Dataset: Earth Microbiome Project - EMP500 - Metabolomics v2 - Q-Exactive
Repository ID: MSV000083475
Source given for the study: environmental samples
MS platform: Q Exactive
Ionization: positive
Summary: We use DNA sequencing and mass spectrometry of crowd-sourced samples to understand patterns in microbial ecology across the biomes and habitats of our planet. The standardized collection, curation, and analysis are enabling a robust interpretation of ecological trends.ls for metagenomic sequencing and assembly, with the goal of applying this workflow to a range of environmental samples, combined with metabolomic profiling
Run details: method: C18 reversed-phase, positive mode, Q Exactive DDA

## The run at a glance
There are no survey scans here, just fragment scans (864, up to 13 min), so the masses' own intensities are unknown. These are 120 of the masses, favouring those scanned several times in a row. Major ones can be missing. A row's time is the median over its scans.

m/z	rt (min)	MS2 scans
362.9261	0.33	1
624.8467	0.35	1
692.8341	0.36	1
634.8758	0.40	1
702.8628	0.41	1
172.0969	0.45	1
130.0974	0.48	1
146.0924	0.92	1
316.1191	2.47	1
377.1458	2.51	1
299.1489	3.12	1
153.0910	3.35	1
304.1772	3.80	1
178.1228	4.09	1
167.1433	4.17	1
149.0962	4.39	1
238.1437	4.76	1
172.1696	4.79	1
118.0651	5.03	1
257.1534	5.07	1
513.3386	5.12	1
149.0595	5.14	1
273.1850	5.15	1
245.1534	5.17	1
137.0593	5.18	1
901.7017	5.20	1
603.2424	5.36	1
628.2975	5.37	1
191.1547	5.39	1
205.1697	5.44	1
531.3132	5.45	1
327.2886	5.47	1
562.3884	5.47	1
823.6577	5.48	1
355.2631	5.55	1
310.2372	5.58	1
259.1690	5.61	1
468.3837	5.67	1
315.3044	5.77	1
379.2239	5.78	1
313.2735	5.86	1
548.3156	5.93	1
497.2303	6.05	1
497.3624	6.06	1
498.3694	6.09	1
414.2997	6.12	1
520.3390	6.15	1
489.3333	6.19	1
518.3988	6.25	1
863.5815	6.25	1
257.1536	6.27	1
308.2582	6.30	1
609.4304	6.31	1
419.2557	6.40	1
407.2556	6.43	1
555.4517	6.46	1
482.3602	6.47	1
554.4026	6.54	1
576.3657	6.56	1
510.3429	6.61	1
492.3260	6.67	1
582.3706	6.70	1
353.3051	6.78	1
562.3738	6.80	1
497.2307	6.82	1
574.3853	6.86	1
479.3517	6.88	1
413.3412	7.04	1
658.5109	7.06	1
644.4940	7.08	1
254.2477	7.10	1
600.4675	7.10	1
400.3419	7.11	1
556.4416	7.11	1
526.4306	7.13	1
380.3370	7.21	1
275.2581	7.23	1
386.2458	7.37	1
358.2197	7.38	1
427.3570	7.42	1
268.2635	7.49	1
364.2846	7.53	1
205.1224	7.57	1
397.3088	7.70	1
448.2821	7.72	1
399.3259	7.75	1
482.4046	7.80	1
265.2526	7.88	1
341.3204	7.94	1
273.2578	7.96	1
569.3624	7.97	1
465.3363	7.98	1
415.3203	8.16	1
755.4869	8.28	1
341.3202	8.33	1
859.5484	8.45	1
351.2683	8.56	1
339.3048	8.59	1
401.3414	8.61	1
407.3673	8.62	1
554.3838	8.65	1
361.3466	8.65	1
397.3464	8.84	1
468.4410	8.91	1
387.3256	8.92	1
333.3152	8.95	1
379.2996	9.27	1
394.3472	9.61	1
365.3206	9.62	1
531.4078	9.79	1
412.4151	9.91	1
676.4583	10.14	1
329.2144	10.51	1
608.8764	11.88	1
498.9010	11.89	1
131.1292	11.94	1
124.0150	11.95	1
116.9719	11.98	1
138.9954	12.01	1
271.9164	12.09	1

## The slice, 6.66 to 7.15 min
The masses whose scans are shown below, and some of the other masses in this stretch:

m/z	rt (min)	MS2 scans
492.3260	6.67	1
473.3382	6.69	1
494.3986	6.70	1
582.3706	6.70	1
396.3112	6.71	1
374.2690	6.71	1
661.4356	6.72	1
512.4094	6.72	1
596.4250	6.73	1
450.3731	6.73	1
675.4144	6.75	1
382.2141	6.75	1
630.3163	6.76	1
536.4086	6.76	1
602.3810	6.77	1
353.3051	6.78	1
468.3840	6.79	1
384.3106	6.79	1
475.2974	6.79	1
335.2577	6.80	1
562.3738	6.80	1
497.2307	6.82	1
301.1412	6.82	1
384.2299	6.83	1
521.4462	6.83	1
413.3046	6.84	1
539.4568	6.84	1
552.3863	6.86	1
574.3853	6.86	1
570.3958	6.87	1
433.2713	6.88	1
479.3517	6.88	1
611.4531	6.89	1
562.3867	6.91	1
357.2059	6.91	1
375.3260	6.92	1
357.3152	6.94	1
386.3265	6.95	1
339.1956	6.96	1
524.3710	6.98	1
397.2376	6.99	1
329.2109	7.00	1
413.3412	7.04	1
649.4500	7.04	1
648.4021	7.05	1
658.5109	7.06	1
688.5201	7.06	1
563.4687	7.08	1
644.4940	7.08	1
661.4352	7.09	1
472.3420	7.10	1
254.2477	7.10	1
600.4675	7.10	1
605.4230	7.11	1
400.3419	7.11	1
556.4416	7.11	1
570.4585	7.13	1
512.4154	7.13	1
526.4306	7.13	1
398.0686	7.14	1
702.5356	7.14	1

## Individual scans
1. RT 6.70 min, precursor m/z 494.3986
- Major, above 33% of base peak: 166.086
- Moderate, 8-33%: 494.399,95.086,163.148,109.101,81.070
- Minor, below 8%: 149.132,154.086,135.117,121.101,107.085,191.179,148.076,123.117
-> The ion is C33H52NO2+. Estimated probability 0.98.
Peak formulas, by exact mass:
494.399 precursor
191.179 C14H23+
166.086 C9H12NO2+
163.148 C12H19+
154.086 C8H12NO2+
148.076 C9H10NO+
109.101 C8H13+
107.085 C8H11+
95.086 C7H11+
81.070 C6H9+

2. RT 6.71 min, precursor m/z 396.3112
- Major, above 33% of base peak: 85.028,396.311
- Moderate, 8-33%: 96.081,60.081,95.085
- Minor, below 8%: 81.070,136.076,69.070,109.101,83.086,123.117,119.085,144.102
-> The ion is C23H42NO4+. Estimated probability 1.00. Class: Fatty Acyls.
Peak formulas, by exact mass:
396.311 precursor
144.102 C7H14NO2+
136.076 C8H10NO+
119.085 C9H11+
109.101 C8H13+
96.081 C6H10N+
95.085 C7H11+
85.028 C4H5O2+
83.086 C6H11+
81.070 C6H9+
69.070 C5H9+
60.081 C3H10N+

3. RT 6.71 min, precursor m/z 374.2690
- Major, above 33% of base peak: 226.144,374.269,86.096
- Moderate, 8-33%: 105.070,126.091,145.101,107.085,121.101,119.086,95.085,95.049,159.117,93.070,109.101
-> Likely formula C23H35NO3 ([M+H]+, ion C23H36NO3+). Estimated probability 0.85.
Peak formulas, by exact mass:
374.269 precursor
226.144 C12H20NO3+ loss of C11H16
159.117 C12H15+
145.101 C11H13+
126.091 C7H12NO+
119.086 C9H11+
109.101 C8H13+
107.085 C8H11+
105.070 C8H9+
95.085 C7H11+
95.049 C6H7O+
93.070 C7H9+
86.096 C5H12N+

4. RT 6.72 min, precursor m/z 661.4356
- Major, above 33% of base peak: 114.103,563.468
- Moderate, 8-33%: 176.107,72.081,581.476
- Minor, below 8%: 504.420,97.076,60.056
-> By mass alone: 114.103 C5H12N3+, 97.076 C5H9N2+, 72.081 C4H10N+.

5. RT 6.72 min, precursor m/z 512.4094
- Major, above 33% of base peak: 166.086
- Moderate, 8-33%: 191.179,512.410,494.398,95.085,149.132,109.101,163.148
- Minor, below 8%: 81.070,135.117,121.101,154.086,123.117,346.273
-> The ion is C33H54NO3+. Estimated probability 0.99.
Peak formulas, by exact mass:
512.410 precursor
494.398 C33H52NO2+ loss of H2O
346.273 C22H36NO2+ loss of C11H18O
191.179 C14H23+
166.086 C9H12NO2+
163.148 C12H19+
154.086 C8H12NO2+
109.101 C8H13+
95.085 C7H11+
81.070 C6H9+

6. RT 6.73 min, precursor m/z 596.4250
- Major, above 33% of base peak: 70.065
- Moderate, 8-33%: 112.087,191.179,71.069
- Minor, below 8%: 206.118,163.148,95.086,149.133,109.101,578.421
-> By mass alone: 163.148 C12H19+, 112.087 C5H10N3+, 95.086 C7H11+, 70.065 C4H8N+. Often a marker: 70.065 (proline immonium); isomers are possible. Candidate ion formulas, none certain: C32H58N3O7+, score 0.12.

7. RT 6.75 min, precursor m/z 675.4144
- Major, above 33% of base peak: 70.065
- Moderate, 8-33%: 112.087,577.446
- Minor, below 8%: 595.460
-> By mass alone: 112.087 C5H10N3+, 70.065 C4H8N+. Often a marker: 70.065 (proline immonium); isomers are possible.

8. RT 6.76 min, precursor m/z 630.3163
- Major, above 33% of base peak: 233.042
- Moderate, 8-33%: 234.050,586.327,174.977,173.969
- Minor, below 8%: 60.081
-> Losses from the precursor: CO2 to 586.327. By mass alone: 60.081 C3H10N+. Candidate ion formulas, none certain: C32H50NNaO8P+, score 0.23.

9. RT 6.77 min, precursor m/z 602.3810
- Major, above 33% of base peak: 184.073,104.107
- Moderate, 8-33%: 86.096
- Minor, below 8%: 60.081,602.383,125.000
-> Likely formula C31H56NO8P ([M+H]+, ion C31H57NO8P+). Estimated probability 0.96. Class: Glycerophospholipids.
Peak formulas, by exact mass:
602.383 precursor
184.073 C5H15NO4P+
125.000 C2H6O4P+
104.107 C5H14NO+
86.096 C5H12N+
60.081 C3H10N+

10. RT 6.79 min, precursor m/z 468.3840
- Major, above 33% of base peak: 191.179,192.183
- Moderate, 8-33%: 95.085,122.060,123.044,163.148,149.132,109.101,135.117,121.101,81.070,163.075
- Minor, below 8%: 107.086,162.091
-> By mass alone: 163.148 C12H19+, 123.044 C7H7O2+, 122.060 C7H8NO+, 109.101 C8H13+, 107.086 C8H11+, 95.085 C7H11+, 81.070 C6H9+.

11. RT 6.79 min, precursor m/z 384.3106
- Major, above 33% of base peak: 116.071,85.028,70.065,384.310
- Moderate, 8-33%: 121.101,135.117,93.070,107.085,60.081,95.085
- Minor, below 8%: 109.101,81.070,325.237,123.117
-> Level 3: CAR 15:1 | C22H41NO4 | [M+H]+.
Peak formulas, by exact mass:
384.310 precursor
325.237 C19H33O4+ loss of C3H9N
116.071 C5H10NO2+
109.101 C8H13+
107.085 C8H11+
95.085 C7H11+
93.070 C7H9+
85.028 C4H5O2+
81.070 C6H9+
70.065 C4H8N+
60.081 C3H10N+

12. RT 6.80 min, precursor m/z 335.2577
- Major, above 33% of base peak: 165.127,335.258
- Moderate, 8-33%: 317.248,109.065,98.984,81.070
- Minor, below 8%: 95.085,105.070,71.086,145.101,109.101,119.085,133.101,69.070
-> The ion is C21H35O3+. Estimated probability 0.99.
Peak formulas, by exact mass:
335.258 precursor
317.248 C21H33O2+ loss of H2O
165.127 C11H17O+ loss of C10H18O2
145.101 C11H13+ loss of C10H22O3
133.101 C10H13+
119.085 C9H11+
109.101 C8H13+
109.065 C7H9O+
105.070 C8H9+
95.085 C7H11+
81.070 C6H9+
71.086 C5H11+
69.070 C5H9+

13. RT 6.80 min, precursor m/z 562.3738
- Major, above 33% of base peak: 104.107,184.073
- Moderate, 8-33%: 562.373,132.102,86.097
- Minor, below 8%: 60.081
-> Candidate ion formulas, none certain: C32H52NO7+, score 0.83. Under C32H52NO7+: assigned product ions: 132.102 C6H14NO2+, 104.107 C5H14NO+, 86.097 C5H12N+, 60.081 C3H10N+.

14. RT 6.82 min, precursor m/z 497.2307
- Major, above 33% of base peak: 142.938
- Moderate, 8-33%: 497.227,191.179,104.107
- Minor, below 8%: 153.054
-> By mass alone: 153.054 C8H9O3+, 104.107 C5H14NO+.

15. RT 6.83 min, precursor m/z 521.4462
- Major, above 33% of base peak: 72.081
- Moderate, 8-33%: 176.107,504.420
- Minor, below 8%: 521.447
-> The ion is C35H57N2O+. Estimated probability 1.00.
Peak formulas, by exact mass:
521.447 precursor
504.420 C35H54NO+ loss of NH3
176.107 C11H14NO+
72.081 C4H10N+

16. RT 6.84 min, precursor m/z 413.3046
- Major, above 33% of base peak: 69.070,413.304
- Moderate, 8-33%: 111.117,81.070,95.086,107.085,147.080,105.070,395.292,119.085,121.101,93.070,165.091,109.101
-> The ion is C27H41O3+. Estimated probability 1.00. Class: Steroids and steroid derivatives.
Peak formulas, by exact mass:
413.304 precursor
165.091 C10H13O2+
147.080 C10H11O+
119.085 C9H11+
111.117 C8H15+
109.101 C8H13+
107.085 C8H11+
105.070 C8H9+
95.086 C7H11+
93.070 C7H9+
81.070 C6H9+
69.070 C5H9+

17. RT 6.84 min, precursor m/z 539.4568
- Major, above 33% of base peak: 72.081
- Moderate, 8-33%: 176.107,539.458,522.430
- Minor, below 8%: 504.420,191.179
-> The ion is C35H59N2O2+. This ion alone may not settle the call. Estimated probability 0.93.
Peak formulas, by exact mass:
539.458 precursor
522.430 C35H56NO2+ loss of NH3
504.420 C35H54NO+ loss of H2O + NH3
191.179 C14H23+
176.107 C11H14NO+
72.081 C4H10N+

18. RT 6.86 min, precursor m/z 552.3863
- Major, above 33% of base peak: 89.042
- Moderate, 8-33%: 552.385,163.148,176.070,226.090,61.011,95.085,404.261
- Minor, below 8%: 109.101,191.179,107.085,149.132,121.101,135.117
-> By mass alone: 163.148 C12H19+, 109.101 C8H13+, 107.085 C8H11+, 95.085 C7H11+. Candidate ion formulas, none certain: C35H54NO2S+, score 0.20.

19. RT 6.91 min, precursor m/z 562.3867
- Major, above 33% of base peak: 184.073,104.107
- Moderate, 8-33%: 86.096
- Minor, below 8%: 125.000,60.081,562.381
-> Fragments are those of a lysophosphatidylcholine. Mass fits LPC 21:2, C29H56NO7P, as [M+H]+.
Peak formulas, by exact mass:
562.381 precursor
184.073 C5H15NO4P+
125.000 C2H6O4P+
104.107 C5H14NO+
86.096 C5H12N+
60.081 C3H10N+

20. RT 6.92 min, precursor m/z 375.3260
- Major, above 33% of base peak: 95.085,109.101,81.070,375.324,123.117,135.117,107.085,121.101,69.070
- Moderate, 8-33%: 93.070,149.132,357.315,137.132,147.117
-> The ion is C25H43O2+. Estimated probability 1.00.
Peak formulas, by exact mass:
375.324 precursor
357.315 C25H41O+ loss of H2O
147.117 C11H15+
137.132 C10H17+
109.101 C8H13+
107.085 C8H11+
95.085 C7H11+
93.070 C7H9+
81.070 C6H9+
69.070 C5H9+

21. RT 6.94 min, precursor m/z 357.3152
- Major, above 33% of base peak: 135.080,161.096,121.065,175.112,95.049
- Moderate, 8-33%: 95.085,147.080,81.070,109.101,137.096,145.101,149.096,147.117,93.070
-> Ion formula probably C25H41O+. Estimated probability 0.55.
Peak formulas, by exact mass:
175.112 C12H15O+ loss of C13H26
161.096 C11H13O+ loss of C14H28
149.096 C10H13O+
147.117 C11H15+
147.080 C10H11O+
145.101 C11H13+
137.096 C9H13O+
135.080 C9H11O+
121.065 C8H9O+
109.101 C8H13+
95.085 C7H11+
95.049 C6H7O+
93.070 C7H9+
81.070 C6H9+
Ranked candidates for C25H40O [M+H]+:
CCCC=C(C)C1CCC2C3CC=C4CC(O)CCC4(C)C3CCC12C 15%
26,27-bisnor-22-dehydro-cholesterol, CCC=CC(C)C1CCC2C3CC=C4CC(O)CCC4(C)C3CCC12C 9%
CC(=CC(C)C)C1CCC2C3CC=C4CC(O)CCC4(C)C3CCC12C 8%
not listed 68%

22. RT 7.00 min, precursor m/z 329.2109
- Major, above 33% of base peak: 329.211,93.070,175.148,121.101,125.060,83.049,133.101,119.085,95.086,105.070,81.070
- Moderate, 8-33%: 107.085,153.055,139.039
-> The ion is C21H29O3+. Estimated probability 0.99.
Peak formulas, by exact mass:
329.211 precursor
175.148 C13H19+ loss of C8H10O3
153.055 C8H9O3+ loss of C13H20
139.039 C7H7O3+ loss of C14H22
133.101 C10H13+ loss of C11H16O3
125.060 C7H9O2+
119.085 C9H11+
107.085 C8H11+
105.070 C8H9+
95.086 C7H11+
93.070 C7H9+
83.049 C5H7O+
81.070 C6H9+

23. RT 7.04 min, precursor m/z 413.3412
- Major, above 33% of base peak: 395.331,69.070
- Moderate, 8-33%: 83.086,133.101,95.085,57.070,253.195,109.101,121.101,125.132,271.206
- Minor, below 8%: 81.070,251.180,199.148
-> Likely formula C28H44O2 ([M+H]+, ion C28H45O2+). Estimated probability 0.72.
Peak formulas, by exact mass:
395.331 C28H43O+ loss of H2O
271.206 C19H27O+ loss of C9H18O
253.195 C19H25+ loss of C9H20O2
199.148 C15H19+
133.101 C10H13+
125.132 C9H17+
109.101 C8H13+
95.085 C7H11+
83.086 C6H11+
81.070 C6H9+
69.070 C5H9+
57.070 C4H9+
Ranked candidates for C28H44O2 [M+H]+:
1alpha-hydroxyvitamin D2, C=C1C(=CC=C2CCCC3(C)C2CCC3C(C)C=CC(C)C(C)C)CC(O)CC1O 6%
5,6-Epoxyergosterol, CC(C)C(C)C=CC(C)C1CCC2C3=CC4OC45CC(O)CCC5(C)C3CCC21C 5%
not listed 89%

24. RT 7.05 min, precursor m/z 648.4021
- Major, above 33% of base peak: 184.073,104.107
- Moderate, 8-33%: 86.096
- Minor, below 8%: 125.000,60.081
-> [M+H]+ of PC O-28:8, C36H58NO7P (rule-based lipid annotation). Only the total of carbons and double bonds is known.
Peak formulas, by exact mass:
184.073 C5H15NO4P+
125.000 C2H6O4P+
104.107 C5H14NO+
86.096 C5H12N+
60.081 C3H10N+

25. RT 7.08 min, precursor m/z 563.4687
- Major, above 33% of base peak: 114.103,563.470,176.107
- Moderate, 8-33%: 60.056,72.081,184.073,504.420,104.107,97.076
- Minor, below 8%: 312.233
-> By mass alone: 114.103 C5H12N3+, 104.107 C5H14NO+, 97.076 C5H9N2+, 72.081 C4H10N+. Candidate ion formulas, none certain: C36H59N4O+, score 0.23.

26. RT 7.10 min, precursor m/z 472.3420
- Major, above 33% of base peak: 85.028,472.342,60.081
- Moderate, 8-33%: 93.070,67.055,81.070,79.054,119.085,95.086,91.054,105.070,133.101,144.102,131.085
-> The ion is C29H46NO4+. Estimated probability 1.00. Class: Fatty Acyls.
Peak formulas, by exact mass:
472.342 precursor
144.102 C7H14NO2+
133.101 C10H13+
131.085 C10H11+
119.085 C9H11+
105.070 C8H9+
95.086 C7H11+
93.070 C7H9+
91.054 C7H7+
85.028 C4H5O2+
81.070 C6H9+
79.054 C6H7+
67.055 C5H7+
60.081 C3H10N+

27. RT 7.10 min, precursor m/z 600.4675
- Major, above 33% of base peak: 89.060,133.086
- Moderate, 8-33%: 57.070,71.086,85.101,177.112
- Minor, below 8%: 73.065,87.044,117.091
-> Putatively Polidocanol (C30H62O10, [M+NH4]+): CCCCCCCCCCCCOCCOCCOCCOCCOCCOCCOCCOCCOCCO Branching and double-bond position are not determined by this spectrum. (Organic oxygen compounds / Organooxygen compounds).
Peak formulas, by exact mass:
177.112 C8H17O4+
133.086 C6H13O3+
117.091 C6H13O2+
89.060 C4H9O2+
87.044 C4H7O2+
85.101 C6H13+
73.065 C4H9O+
71.086 C5H11+
57.070 C4H9+

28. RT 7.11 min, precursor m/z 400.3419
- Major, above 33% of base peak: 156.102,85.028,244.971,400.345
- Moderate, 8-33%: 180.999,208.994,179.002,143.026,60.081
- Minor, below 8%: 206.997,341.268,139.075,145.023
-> CAR 16:0, C23H45NO4, [M+H]+; acylcarnitine by its class-specific fragments. The spectrum gives chain length, not branching or attachment site.
Peak formulas, by exact mass:
400.345 precursor
341.268 C20H37O4+ loss of C3H9N
156.102 C8H14NO2+
139.075 C8H11O2+
85.028 C4H5O2+
60.081 C3H10N+

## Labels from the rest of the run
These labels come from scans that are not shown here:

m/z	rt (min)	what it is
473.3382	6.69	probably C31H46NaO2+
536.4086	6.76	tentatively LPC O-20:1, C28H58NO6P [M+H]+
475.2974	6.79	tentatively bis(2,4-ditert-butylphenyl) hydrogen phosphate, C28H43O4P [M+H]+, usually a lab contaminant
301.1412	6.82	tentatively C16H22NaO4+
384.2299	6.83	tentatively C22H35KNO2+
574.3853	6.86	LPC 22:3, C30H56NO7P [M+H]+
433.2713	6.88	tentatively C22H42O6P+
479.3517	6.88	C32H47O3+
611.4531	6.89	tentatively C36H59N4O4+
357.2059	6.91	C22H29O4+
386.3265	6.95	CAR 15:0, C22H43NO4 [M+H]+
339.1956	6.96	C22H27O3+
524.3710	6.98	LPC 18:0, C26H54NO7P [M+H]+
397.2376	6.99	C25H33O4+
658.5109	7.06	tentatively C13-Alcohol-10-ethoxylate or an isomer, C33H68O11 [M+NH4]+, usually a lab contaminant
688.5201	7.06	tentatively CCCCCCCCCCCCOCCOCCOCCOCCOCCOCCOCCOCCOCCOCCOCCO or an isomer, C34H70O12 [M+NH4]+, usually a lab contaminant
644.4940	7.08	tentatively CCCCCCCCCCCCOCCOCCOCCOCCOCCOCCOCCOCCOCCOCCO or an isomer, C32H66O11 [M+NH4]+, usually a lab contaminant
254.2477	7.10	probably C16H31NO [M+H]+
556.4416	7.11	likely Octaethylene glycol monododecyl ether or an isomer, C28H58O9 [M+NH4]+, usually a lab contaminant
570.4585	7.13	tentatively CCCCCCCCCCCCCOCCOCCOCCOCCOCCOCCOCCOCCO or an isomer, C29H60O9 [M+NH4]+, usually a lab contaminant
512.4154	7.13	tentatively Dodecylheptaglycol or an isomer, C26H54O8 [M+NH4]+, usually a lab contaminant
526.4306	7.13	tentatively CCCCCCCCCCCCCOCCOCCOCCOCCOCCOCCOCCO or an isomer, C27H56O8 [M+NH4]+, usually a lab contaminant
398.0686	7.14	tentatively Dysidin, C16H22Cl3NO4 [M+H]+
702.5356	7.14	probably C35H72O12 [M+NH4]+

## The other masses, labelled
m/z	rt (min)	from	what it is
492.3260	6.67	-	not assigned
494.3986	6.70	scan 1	C33H52NO2+
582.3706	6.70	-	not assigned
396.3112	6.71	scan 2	C23H42NO4+
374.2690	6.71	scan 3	probably C23H35NO3 [M+H]+
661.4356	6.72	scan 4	not assigned
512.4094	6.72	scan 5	C33H54NO3+
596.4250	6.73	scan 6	not assigned
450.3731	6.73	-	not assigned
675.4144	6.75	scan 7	not assigned
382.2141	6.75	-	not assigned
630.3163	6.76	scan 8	not assigned
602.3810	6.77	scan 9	probably C31H56NO8P [M+H]+
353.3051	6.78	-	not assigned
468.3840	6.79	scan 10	not assigned
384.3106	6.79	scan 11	CAR 15:1, C22H41NO4 [M+H]+
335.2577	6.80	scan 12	C21H35O3+
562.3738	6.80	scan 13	not assigned
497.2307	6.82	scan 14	not assigned
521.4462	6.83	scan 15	C35H57N2O+
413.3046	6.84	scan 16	C27H41O3+
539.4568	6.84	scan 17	probably C35H59N2O2+
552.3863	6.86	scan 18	not assigned
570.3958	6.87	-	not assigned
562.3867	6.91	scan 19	LPC 21:2, C29H56NO7P [M+H]+
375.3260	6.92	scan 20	C25H43O2+
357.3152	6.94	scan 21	tentatively C25H41O+
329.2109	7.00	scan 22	C21H29O3+
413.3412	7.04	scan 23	probably C28H44O2 [M+H]+
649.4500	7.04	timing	probably [M+Na]+ of the molecule that gives 644.4940 (tentatively CCCCCCCCCCCCOCCOCCOCCOCCOCCOCCOCCOCCOCCOCCO or an isomer), usually a lab contaminant
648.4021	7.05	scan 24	PC O-28:8, C36H58NO7P [M+H]+
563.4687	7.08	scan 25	not assigned
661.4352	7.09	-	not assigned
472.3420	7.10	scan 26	C29H46NO4+
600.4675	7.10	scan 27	putatively Polidocanol or an isomer, C30H62O10 [M+NH4]+, usually a lab contaminant
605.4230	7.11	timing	probably [M+Na]+ of the molecule that gives 600.4675 (putatively Polidocanol or an isomer), usually a lab contaminant
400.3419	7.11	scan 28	CAR 16:0, C23H45NO4 [M+H]+

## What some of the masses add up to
- At 7.08 min, 2 masses probably come from one molecule, tentatively CCCCCCCCCCCCOCCOCCOCCOCCOCCOCCOCCOCCOCCOCCO or an isomer (C32H66O11), usually a lab contaminant: 644.4940 [M+NH4]+ and 649.4500 [M+Na]+.
- At 7.10 min, 2 masses probably come from one molecule, putatively Polidocanol or an isomer (C30H62O10), usually a lab contaminant: 600.4675 [M+NH4]+ and 605.4230 [M+Na]+.